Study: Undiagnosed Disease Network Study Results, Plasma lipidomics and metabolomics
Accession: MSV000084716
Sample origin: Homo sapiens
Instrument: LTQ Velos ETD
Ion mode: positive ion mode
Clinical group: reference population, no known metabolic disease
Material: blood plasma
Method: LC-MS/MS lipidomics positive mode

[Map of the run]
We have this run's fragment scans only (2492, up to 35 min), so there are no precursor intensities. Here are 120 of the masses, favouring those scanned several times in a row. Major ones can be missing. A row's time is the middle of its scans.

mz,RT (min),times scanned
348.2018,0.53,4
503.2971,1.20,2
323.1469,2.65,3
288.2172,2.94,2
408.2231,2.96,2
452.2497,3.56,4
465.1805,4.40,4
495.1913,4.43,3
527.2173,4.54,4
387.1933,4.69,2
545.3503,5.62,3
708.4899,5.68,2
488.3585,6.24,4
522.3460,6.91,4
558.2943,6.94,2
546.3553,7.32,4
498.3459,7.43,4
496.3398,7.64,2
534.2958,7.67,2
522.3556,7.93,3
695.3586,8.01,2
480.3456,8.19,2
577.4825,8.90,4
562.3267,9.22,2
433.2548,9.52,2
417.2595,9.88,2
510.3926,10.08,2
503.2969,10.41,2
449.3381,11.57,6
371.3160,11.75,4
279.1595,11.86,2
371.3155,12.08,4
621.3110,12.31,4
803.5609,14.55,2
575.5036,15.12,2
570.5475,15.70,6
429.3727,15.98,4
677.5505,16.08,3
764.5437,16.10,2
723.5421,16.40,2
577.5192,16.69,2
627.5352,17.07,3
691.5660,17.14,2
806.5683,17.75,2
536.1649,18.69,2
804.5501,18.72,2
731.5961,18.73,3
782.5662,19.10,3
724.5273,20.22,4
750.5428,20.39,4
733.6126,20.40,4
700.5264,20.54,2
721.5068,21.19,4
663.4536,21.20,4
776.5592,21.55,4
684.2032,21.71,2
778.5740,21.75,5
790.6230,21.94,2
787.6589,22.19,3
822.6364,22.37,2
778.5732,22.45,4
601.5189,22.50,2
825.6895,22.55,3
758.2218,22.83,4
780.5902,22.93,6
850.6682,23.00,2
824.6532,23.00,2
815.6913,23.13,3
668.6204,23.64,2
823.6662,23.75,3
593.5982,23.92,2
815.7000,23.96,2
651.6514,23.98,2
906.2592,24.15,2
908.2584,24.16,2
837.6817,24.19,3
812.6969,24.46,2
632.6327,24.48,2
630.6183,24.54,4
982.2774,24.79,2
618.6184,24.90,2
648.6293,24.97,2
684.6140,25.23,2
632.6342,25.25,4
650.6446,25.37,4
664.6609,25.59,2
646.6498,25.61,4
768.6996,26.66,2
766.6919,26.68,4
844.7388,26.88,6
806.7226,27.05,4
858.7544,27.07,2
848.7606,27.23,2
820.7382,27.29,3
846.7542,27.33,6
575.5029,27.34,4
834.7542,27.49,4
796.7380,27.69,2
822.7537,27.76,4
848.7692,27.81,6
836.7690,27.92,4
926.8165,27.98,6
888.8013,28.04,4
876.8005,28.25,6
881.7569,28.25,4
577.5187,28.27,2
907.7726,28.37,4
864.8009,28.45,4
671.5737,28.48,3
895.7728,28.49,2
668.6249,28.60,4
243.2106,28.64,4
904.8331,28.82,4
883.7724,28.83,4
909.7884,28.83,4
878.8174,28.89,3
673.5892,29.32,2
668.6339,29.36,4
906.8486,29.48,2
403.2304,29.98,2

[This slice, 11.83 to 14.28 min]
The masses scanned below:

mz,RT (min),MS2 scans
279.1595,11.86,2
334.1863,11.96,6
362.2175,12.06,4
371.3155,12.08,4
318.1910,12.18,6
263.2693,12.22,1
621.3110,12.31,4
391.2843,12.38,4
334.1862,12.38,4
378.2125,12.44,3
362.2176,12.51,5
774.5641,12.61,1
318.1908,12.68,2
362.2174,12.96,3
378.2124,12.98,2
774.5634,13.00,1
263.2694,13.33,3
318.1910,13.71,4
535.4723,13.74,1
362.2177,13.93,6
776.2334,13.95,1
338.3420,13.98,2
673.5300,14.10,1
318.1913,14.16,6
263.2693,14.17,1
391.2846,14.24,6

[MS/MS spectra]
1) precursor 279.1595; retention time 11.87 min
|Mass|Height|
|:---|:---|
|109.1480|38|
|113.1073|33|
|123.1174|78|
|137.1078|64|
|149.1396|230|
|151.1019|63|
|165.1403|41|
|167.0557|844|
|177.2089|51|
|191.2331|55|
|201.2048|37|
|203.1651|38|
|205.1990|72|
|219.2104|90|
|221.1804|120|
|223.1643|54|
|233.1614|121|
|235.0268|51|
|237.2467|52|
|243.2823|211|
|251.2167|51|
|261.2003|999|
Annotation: Fragments with one fitting formula: 149.1396 C5H17N4O+, 137.1078 C8H13N2+, 123.1174 C9H15+.

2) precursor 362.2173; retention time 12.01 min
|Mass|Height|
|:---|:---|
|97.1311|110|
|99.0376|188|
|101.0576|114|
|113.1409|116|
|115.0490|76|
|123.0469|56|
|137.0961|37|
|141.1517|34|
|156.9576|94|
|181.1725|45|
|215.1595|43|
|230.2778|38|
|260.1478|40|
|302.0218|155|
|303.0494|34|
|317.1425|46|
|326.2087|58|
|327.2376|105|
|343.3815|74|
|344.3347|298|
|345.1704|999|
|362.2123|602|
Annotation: Ion formula C17H32NO7+; adduct and structure open. This scan alone may not settle the call.

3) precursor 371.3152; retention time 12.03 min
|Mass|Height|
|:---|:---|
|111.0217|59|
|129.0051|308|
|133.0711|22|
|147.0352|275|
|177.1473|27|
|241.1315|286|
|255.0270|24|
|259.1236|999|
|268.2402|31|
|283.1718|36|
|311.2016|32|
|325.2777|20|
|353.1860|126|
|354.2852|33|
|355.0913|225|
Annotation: Ion formula C22H43O4+; adduct and structure open. This scan alone may not settle the call. Some main peaks are unassigned, so the spectrum may be mixed.

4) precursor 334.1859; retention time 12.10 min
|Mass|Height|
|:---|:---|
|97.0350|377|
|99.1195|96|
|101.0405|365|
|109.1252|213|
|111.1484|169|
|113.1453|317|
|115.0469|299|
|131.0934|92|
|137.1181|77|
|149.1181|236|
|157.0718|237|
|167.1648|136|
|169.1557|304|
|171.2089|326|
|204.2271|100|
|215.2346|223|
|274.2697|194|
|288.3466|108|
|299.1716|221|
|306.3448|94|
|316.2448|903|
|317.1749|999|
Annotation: Ion formula C15H28NO7+; adduct and structure open. This scan alone may not settle the call.

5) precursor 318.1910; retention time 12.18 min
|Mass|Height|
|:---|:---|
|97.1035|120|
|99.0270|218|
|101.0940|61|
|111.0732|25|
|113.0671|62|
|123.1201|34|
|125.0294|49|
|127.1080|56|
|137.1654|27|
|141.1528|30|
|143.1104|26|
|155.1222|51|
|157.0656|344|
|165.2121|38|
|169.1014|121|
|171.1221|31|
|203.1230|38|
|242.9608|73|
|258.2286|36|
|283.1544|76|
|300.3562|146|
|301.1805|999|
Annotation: Ion formula C15H28NO6+; adduct and structure open. This scan alone may not settle the call. Some main peaks are unassigned, so the spectrum may be mixed.

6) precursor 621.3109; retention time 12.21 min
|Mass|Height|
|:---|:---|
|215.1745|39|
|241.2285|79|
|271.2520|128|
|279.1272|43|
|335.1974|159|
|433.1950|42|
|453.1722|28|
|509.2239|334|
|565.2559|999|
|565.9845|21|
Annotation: Ion formula C33H51O7P2+; adduct and structure open. This scan alone may not settle the call. Some main peaks are unassigned, so the spectrum may be mixed.

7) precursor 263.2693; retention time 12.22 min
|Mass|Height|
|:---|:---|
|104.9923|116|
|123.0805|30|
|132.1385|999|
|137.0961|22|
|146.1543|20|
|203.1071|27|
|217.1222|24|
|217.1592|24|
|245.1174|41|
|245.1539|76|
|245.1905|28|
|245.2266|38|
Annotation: Tentative composition C14H35N2O2+. Estimated probability 0.74.
Annotated peaks: 132.1385 C7H18NO+ (C7H17NO lost)

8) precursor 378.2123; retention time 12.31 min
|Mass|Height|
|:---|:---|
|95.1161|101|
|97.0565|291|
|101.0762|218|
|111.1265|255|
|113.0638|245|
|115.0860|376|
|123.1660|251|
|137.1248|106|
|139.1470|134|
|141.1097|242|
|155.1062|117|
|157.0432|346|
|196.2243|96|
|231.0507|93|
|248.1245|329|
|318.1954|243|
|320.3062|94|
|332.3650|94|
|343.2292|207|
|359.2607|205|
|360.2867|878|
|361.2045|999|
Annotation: Tentative composition C17H32NO8+. This scan alone may not settle the call.

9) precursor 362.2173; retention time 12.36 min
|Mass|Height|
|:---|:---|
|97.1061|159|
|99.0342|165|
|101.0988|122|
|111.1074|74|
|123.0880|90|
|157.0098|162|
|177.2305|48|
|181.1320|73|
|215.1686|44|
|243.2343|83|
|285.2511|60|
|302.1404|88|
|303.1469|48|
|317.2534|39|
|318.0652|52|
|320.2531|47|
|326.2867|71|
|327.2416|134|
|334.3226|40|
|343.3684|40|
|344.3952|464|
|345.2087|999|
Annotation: Ion formula C17H32NO7+; adduct and structure open. This scan alone may not settle the call.

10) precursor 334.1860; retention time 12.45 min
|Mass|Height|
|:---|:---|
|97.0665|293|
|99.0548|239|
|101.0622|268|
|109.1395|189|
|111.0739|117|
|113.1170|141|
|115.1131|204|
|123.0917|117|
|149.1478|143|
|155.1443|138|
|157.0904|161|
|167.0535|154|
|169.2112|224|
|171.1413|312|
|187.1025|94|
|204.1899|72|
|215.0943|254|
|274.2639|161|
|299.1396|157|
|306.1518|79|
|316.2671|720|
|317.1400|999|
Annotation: Ion formula C15H28NO7+; adduct and structure open. This scan alone may not settle the call.

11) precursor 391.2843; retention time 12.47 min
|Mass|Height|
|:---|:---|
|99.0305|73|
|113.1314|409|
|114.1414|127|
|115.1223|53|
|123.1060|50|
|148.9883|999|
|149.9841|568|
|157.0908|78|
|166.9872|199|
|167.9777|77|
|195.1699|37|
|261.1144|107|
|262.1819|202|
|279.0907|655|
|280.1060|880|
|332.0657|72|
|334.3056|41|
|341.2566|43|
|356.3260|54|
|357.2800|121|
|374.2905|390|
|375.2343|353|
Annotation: Tentative composition C24H39O4+. This scan alone may not settle the call. Some main peaks are unassigned, so the spectrum may be mixed.

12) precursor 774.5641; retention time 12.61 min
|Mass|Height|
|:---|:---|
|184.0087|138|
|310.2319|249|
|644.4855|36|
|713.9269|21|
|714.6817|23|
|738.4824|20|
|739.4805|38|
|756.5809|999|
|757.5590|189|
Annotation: Tentative composition C42H81NO9P+. Some main peaks are unassigned, so the spectrum may be mixed.

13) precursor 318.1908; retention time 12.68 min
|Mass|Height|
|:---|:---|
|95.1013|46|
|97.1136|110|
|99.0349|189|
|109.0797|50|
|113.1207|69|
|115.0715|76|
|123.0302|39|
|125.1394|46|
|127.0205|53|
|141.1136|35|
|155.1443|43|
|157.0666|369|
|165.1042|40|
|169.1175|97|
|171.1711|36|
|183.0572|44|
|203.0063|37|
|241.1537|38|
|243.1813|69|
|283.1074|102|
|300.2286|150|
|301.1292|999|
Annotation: Ion formula C15H28NO6+; adduct and structure open. This scan alone may not settle the call. Some main peaks are unassigned, so the spectrum may be mixed.

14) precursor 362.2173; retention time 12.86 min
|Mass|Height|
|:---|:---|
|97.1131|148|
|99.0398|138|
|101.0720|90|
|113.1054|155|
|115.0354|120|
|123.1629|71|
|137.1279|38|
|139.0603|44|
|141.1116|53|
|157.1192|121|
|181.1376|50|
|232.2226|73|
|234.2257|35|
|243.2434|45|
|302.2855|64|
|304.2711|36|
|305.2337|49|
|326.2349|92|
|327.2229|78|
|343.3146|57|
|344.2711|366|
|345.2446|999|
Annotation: Ion formula C17H32NO7+; adduct and structure open. This scan alone may not settle the call.

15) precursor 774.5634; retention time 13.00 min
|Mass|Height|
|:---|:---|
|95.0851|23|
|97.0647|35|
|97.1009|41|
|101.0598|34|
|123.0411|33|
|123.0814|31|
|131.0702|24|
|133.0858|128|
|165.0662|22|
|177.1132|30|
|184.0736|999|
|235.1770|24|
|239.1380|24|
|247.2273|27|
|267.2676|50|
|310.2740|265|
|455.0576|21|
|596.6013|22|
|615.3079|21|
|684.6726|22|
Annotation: Ion formula C42H81NO9P+; adduct and structure open. Estimated probability 0.94. Likely class: Glycerophospholipids.
Annotated peaks: 97.1009 C7H13+; 184.0736 C5H15NO4P+; 267.2676 C18H35O+; 310.2740 C19H36NO2+

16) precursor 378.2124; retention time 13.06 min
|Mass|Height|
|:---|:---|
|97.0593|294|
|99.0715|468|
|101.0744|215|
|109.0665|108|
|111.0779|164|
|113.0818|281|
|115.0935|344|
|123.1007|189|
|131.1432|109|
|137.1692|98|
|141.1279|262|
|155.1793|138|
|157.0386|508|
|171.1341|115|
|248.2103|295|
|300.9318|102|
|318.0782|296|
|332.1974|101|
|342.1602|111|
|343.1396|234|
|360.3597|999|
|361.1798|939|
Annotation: Fragments with one fitting formula: 155.1793 C11H23+, 141.1279 C9H17O+, 131.1432 C8H19O+, 113.0818 C4H9N4+.

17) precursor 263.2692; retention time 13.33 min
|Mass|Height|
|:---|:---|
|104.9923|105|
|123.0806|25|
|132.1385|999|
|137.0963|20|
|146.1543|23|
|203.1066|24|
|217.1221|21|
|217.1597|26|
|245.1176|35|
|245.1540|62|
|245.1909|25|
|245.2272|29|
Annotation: Tentative composition C14H35N2O2+. Estimated probability 0.74.
Annotated peaks: 132.1385 C7H18NO+ (C7H17NO lost)

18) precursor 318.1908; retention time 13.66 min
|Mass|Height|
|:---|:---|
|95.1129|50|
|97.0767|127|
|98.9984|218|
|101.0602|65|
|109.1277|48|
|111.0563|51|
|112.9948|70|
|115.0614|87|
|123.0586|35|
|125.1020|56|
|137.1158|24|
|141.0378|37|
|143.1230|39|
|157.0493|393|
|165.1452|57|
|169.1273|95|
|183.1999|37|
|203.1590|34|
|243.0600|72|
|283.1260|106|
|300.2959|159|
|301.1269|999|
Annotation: Ion formula C15H28NO6+; adduct and structure open. This scan alone may not settle the call. Some main peaks are unassigned, so the spectrum may be mixed.

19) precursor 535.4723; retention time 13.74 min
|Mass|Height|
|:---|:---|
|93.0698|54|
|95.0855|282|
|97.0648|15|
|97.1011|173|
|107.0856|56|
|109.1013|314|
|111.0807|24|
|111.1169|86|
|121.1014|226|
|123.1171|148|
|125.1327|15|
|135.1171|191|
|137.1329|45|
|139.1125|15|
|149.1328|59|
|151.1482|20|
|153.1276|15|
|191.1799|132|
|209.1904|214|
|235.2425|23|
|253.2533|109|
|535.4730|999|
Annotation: Ion formula C34H63O4+; adduct and structure open. Estimated probability 0.95. Likely class: Glycerolipids.
Annotated peaks: 93.0698 C7H9+; 95.0855 C7H11+; 97.0648 C6H9O+; 97.1011 C7H13+; 107.0856 C8H11+; 109.1013 C8H13+; 111.0807 C7H11O+; 111.1169 C8H15+; 121.1014 C9H13+; 123.1171 C9H15+; 125.1327 C9H17+; 135.1171 C10H15+; 137.1329 C10H17+; 139.1125 C9H15O+; 149.1328 C11H17+; 151.1482 C11H19+; 153.1276 C10H17O+; 191.1799 C14H23+; 209.1904 C14H25O+; 235.2425 C17H31+; 253.2533 C17H33O+; 535.4730 precursor

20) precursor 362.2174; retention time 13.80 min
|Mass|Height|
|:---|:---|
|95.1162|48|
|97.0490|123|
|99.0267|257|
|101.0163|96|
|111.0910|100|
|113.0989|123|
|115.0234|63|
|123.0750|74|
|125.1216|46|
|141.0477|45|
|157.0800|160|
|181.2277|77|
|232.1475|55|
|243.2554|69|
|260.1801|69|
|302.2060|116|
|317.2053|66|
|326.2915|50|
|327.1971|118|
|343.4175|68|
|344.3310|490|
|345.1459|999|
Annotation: Ion formula C17H32NO7+; adduct and structure open. This scan alone may not settle the call.

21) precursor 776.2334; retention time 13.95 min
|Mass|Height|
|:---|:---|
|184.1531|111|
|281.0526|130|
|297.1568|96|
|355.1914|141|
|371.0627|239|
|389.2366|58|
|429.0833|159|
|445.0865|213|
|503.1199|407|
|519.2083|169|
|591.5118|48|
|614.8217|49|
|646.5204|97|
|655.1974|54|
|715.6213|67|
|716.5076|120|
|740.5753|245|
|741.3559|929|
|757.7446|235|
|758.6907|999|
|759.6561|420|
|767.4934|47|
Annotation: Likely siloxane background ion. This scan alone may not settle the call. Estimated probability 0.93.

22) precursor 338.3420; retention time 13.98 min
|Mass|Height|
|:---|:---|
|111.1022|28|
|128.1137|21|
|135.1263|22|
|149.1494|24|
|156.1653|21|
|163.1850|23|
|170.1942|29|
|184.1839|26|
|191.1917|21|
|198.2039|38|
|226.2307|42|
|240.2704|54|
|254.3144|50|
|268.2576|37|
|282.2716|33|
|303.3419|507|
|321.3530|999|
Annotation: Tentative composition C22H44NO+. This scan alone may not settle the call. Some main peaks are unassigned, so the spectrum may be mixed.

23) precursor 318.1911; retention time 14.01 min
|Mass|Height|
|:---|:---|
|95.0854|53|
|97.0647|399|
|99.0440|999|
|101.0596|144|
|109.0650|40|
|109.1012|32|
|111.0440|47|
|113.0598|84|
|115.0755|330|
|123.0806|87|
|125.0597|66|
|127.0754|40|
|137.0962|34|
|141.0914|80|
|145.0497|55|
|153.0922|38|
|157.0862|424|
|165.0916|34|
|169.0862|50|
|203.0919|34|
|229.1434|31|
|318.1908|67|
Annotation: Ion C15H28NO6+, likely [M+NH4]+ of C15H24O6; structure open. Estimated probability 0.93.
Annotated peaks: 95.0854 C7H11+; 97.0647 C6H9O+; 99.0440 C5H7O2+; 101.0596 C5H9O2+; 109.0650 C7H9O+; 111.0440 C6H7O2+; 113.0598 C6H9O2+; 115.0755 C6H11O2+; 123.0806 C8H11O+ (C7H17NO5 lost); 125.0597 C7H9O2+ (C8H19NO4 lost); 141.0914 C8H13O2+ (C7H15NO4 lost); 145.0497 C6H9O4+ (C9H19NO2 lost); 157.0862 C8H13O3+ (C7H15NO3 lost); 169.0862 C9H13O3+ (C6H15NO3 lost); 318.1908 precursor

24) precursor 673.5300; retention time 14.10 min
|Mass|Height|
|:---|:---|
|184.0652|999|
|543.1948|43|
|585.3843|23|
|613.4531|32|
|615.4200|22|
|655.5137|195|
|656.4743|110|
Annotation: Probably SM 32:2;O2, C37H73N2O6P, as [M+H]+. This scan alone may not settle the call. Estimated probability 0.71.

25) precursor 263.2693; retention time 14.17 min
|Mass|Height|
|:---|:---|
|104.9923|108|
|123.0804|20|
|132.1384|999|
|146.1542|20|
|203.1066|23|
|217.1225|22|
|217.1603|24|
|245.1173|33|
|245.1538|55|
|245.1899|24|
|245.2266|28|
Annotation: Tentative composition C14H35N2O2+. Estimated probability 0.74.
Annotated peaks: 132.1384 C7H18NO+ (C7H17NO lost)

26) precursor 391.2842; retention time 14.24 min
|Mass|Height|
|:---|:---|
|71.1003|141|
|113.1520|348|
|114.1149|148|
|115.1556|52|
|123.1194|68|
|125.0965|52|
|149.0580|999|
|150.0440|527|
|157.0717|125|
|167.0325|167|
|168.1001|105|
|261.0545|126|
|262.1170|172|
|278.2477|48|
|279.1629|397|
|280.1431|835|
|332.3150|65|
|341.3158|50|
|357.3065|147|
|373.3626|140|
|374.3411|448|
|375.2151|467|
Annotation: Tentative composition C24H39O4+. Some main peaks are unassigned, so the spectrum may be mixed.

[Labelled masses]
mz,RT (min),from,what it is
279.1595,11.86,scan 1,no label
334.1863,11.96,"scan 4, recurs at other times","probably C15H28NO7+ (perhaps background, or a peak's tail)"
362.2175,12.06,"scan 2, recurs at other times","probably C17H32NO7+ (perhaps background, or a peak's tail)"
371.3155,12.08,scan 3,probably C22H43O4+ (the spectrum may be mixed)
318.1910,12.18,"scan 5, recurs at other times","probably C15H28NO6+ (the spectrum may be mixed) (perhaps background, or a peak's tail)"
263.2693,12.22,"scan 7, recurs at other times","tentatively C14H35N2O2+ (perhaps background, or a peak's tail)"
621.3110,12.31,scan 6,probably C33H51O7P2+ (the spectrum may be mixed)
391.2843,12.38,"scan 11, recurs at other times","tentatively C24H39O4+ (the spectrum may be mixed) (perhaps background, or a peak's tail)"
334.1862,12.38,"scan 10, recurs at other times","probably C15H28NO7+ (perhaps background, or a peak's tail)"
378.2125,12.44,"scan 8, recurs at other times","tentatively C17H32NO8+ (perhaps background, or a peak's tail)"
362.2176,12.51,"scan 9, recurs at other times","probably C17H32NO7+ (perhaps background, or a peak's tail)"
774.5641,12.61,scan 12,tentatively C42H81NO9P+ (the spectrum may be mixed)
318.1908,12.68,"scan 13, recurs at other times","probably C15H28NO6+ (the spectrum may be mixed) (perhaps background, or a peak's tail)"
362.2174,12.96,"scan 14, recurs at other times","probably C17H32NO7+ (perhaps background, or a peak's tail)"
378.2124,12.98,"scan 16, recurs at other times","no label (perhaps background, or a peak's tail)"
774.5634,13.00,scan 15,C42H81NO9P+
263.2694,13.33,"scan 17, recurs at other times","tentatively C14H35N2O2+ (perhaps background, or a peak's tail)"
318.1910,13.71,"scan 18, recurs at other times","probably C15H28NO6+ (the spectrum may be mixed) (perhaps background, or a peak's tail)"
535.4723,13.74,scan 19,C34H63O4+
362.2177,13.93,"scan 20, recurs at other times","probably C17H32NO7+ (perhaps background, or a peak's tail)"
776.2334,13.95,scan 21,probably a siloxane background ion
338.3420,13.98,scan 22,tentatively C22H44NO+ (the spectrum may be mixed)
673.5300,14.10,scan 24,"likely SM 32:2;O2, C37H73N2O6P [M+H]+"
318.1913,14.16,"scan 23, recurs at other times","probably C15H24O6 [M+NH4]+ (perhaps background, or a peak's tail)"
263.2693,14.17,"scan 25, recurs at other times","tentatively C14H35N2O2+ (perhaps background, or a peak's tail)"
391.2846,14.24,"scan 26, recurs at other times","tentatively C24H39O4+ (the spectrum may be mixed) (perhaps background, or a peak's tail)"